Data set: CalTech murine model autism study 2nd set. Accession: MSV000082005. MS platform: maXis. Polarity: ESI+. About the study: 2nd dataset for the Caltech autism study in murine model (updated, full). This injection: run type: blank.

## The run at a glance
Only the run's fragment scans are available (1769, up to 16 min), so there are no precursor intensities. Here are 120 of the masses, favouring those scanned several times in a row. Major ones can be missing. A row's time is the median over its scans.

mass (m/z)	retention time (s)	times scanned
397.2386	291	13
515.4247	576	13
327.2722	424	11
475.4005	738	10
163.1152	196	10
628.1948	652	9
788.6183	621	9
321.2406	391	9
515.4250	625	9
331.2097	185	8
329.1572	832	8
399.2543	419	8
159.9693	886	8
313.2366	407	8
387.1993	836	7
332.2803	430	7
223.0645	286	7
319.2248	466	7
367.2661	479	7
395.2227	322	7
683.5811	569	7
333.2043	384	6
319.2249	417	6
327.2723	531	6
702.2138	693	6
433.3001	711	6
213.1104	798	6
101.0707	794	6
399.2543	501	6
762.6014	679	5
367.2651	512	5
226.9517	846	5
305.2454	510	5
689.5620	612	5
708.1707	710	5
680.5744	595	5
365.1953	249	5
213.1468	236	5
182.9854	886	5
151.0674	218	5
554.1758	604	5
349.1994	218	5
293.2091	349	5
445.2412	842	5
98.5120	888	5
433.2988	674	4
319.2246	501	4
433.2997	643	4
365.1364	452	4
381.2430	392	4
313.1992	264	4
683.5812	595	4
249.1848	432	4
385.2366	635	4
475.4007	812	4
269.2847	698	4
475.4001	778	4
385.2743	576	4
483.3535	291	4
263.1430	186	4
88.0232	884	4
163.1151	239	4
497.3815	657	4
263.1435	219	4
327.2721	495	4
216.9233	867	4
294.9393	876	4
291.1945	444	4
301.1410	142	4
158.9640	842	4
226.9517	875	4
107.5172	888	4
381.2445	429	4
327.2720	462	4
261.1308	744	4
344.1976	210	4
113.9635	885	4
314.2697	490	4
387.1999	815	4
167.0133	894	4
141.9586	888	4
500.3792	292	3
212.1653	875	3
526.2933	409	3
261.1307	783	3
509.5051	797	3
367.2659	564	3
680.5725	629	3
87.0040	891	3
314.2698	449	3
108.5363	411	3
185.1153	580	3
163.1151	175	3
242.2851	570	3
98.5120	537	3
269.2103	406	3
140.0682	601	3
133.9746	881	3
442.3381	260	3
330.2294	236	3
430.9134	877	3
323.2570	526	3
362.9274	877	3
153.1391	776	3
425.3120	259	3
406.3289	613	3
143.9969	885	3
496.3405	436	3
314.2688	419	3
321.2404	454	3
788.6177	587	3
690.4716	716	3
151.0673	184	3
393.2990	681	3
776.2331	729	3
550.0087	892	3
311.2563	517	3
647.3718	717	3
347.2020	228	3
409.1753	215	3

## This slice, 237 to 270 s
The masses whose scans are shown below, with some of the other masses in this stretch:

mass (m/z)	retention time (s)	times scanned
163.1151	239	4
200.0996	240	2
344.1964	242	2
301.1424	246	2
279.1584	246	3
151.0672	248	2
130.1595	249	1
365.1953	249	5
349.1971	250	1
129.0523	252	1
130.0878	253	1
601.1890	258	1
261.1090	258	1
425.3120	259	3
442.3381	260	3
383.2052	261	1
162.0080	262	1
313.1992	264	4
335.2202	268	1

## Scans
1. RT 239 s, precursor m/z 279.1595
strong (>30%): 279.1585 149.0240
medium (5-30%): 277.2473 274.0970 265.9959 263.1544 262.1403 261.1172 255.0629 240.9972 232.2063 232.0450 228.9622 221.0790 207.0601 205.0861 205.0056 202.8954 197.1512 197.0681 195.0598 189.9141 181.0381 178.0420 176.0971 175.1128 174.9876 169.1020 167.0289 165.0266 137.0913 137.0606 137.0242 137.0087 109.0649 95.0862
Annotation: Ion C16H23O4+, likely [M+H]+ of C16H22O4; structure open.

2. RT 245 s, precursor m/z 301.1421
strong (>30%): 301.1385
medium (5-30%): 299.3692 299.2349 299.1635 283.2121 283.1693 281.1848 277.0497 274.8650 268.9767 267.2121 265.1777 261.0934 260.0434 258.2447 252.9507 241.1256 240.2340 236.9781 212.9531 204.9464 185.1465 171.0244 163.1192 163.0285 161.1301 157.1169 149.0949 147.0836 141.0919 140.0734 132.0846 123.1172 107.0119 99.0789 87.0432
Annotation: By mass alone: 141.0919 C8H13O2+, 123.1172 C9H15+, 87.0432 C4H7O2+.

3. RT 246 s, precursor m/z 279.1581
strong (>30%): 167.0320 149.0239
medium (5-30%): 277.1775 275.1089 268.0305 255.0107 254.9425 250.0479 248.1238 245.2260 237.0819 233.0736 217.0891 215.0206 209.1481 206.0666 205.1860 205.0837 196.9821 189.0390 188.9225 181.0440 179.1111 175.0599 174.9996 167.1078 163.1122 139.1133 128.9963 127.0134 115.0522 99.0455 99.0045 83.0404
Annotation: Ion C16H23O4+, likely [M+H]+ of C16H22O4; structure open. Some main peaks are unassigned, so the spectrum may be mixed.

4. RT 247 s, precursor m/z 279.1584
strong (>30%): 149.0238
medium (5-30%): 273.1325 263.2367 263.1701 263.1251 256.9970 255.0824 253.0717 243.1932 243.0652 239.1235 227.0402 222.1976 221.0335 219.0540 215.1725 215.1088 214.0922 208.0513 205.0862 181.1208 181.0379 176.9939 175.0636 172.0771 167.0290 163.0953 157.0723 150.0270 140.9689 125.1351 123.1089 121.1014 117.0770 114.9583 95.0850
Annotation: Composition C16H23O4+; not identified further. Some main peaks are unassigned, so the spectrum may be mixed.

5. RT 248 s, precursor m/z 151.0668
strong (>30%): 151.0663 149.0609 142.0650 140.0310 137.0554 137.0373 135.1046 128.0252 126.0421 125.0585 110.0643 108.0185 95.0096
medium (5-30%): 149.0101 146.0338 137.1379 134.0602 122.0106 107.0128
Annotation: Unassigned.

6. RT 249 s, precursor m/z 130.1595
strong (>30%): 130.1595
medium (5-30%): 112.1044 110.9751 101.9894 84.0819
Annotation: Ion formula probably C8H20N+.

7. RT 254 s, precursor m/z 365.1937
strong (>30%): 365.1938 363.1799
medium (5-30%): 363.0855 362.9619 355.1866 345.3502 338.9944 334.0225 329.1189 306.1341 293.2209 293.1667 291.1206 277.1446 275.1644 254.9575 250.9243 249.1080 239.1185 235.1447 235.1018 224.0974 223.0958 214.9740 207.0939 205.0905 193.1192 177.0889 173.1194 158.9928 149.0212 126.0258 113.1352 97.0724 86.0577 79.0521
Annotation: Ion formula probably C18H30NaO6+.

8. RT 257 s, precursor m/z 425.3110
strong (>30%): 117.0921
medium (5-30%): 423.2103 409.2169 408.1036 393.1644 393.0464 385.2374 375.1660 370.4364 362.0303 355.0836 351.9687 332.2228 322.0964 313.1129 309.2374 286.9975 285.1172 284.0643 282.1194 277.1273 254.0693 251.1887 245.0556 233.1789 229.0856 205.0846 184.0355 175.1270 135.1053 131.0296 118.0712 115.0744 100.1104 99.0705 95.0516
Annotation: [M+H]+ of C21H44O8, probably PPG (7), CC(O)COC(C)COC(C)COC(C)COC(C)COC(C)COC(C)CO. Some main peaks are unassigned, so the spectrum may be mixed.

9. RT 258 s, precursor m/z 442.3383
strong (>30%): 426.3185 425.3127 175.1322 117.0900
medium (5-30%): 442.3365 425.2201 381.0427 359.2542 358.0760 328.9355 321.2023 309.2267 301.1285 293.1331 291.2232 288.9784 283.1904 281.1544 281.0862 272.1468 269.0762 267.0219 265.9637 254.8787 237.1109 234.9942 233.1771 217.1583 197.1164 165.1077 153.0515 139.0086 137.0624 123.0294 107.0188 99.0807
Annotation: Elutes with scan 8, and together they fit one molecule, C21H44O8, as [M+H]+ there and [M+NH4]+ here. That would make the ion C21H48NO8+.
Fragment ions: 99.0807: C6H11O+ | 117.0900: C6H13O2+ | 123.0294: C3H7O5+ | 175.1322: C9H19O3+ | 197.1164: C11H17O3+ | 217.1583: C15H21O+ | 233.1771: C15H23NO+• | 309.2267: C15H33O6+ (loss of C6H15NO2) | 425.3127: C21H45O8+ (loss of NH3) | 442.3365: C21H48NO8+ precursor

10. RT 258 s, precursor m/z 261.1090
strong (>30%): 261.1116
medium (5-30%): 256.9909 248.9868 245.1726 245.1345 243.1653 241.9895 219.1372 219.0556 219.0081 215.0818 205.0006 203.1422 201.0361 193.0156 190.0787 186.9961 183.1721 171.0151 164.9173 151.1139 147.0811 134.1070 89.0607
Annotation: Ion formula probably C13H18NaO4+. Another ion of the same compound would help confirm this.

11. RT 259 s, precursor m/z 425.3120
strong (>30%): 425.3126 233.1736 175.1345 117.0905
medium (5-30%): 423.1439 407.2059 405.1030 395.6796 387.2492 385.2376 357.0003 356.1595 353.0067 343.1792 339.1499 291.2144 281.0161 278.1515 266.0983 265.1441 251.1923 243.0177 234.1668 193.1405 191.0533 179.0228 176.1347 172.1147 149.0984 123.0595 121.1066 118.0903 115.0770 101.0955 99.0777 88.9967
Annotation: [M+H]+ of C21H44O8, probably PPG (7), CC(O)COC(C)COC(C)COC(C)COC(C)COC(C)COC(C)CO. Confidence 0.85. Class: Organooxygen compounds.
Structure candidates for C21H44O8 [M+H]+, most likely first: 85% PPG (7), CC(O)COC(C)COC(C)COC(C)COC(C)COC(C)COC(C)CO | 15% not listed
Fragment ions: 101.0955: C6H13O+ | 117.0905: C6H13O2+ | 175.1345: C9H19O3+ | 233.1736: C12H25O4+ (loss of C9H20O4) | 425.3126: C21H45O8+ precursor

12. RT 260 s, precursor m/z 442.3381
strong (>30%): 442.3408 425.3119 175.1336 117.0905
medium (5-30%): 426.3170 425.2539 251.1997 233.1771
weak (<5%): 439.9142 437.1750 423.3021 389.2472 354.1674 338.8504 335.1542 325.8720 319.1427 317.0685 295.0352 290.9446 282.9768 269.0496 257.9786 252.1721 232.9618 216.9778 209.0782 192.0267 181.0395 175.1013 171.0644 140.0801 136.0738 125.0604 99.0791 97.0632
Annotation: Appears at about the same time as scan 8, and together they fit one molecule, C21H44O8, as [M+H]+ there and [M+NH4]+ here. So this ion is probably C21H48NO8+.
Fragment ions: 117.0905: C6H13O2+ | 171.0644: C8H11O4+ | 175.1336: C9H19O3+ | 233.1771: C15H23NO+• | 425.3119: C21H45O8+ (loss of NH3) | 442.3408: C21H48NO8+ precursor

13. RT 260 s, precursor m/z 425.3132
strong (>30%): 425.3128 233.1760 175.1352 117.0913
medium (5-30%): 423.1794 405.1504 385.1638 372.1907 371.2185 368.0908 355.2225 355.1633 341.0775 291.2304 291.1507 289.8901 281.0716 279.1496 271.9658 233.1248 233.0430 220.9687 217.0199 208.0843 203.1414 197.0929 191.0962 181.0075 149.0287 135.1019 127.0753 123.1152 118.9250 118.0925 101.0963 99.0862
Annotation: Tentatively PPG (7), CC(O)COC(C)COC(C)COC(C)COC(C)COC(C)COC(C)CO (C21H44O8, [M+H]+).

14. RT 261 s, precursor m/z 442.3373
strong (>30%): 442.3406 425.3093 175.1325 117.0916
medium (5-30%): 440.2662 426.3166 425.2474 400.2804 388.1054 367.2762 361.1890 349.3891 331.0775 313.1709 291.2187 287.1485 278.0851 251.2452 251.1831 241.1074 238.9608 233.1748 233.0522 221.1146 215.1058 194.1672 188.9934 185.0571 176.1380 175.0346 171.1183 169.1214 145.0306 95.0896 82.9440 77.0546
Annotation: Appears at about the same time as scan 8, and the two masses fit one molecule, C21H44O8, as [M+H]+ there and [M+NH4]+ here. So this ion is probably C21H48NO8+.
Fragment ions: 117.0916: C6H13O2+ | 169.1214: C10H17O2+ | 171.1183: C13H15+ | 175.1325: C9H19O3+ | 233.1748: C12H25O4+ | 425.3093: C21H45O8+ (loss of NH3) | 442.3406: C21H48NO8+ precursor

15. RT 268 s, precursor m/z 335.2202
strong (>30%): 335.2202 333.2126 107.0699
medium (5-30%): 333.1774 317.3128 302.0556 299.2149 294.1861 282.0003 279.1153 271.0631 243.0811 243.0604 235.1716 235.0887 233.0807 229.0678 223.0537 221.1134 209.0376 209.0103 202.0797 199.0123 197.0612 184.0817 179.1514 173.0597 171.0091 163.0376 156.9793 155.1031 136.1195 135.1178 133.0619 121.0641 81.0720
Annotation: By mass alone: 135.1178 C10H15+, 107.0699 C4H11O3+.

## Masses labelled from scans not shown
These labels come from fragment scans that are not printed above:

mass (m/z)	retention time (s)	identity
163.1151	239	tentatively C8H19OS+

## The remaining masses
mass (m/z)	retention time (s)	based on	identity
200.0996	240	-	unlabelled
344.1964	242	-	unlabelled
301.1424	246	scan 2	unlabelled
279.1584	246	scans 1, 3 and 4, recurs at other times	probably C16H22O4 [M+H]+ (perhaps background, or a peak's tail)
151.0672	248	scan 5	unlabelled
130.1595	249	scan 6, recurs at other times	tentatively C8H20N+ (perhaps background, or a peak's tail)
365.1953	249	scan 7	tentatively C18H30NaO6+
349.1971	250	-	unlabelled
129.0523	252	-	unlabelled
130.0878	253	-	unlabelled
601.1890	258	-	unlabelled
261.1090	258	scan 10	tentatively C13H18NaO4+
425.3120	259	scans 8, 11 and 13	likely PPG (7), C21H44O8 [M+H]+ (the spectrum may be mixed), usually a lab contaminant
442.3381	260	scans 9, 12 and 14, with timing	probably [M+NH4]+ of the molecule that gives 425.3120 (likely PPG (7)), usually a lab contaminant
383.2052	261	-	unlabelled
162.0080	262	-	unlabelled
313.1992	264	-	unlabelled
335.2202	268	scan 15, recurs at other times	unlabelled (perhaps background, or a peak's tail)

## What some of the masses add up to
- At 259 s, 2 masses probably come from one molecule, likely PPG (7) (C21H44O8), usually a lab contaminant: 425.3120 [M+H]+ and 442.3381 [M+NH4]+.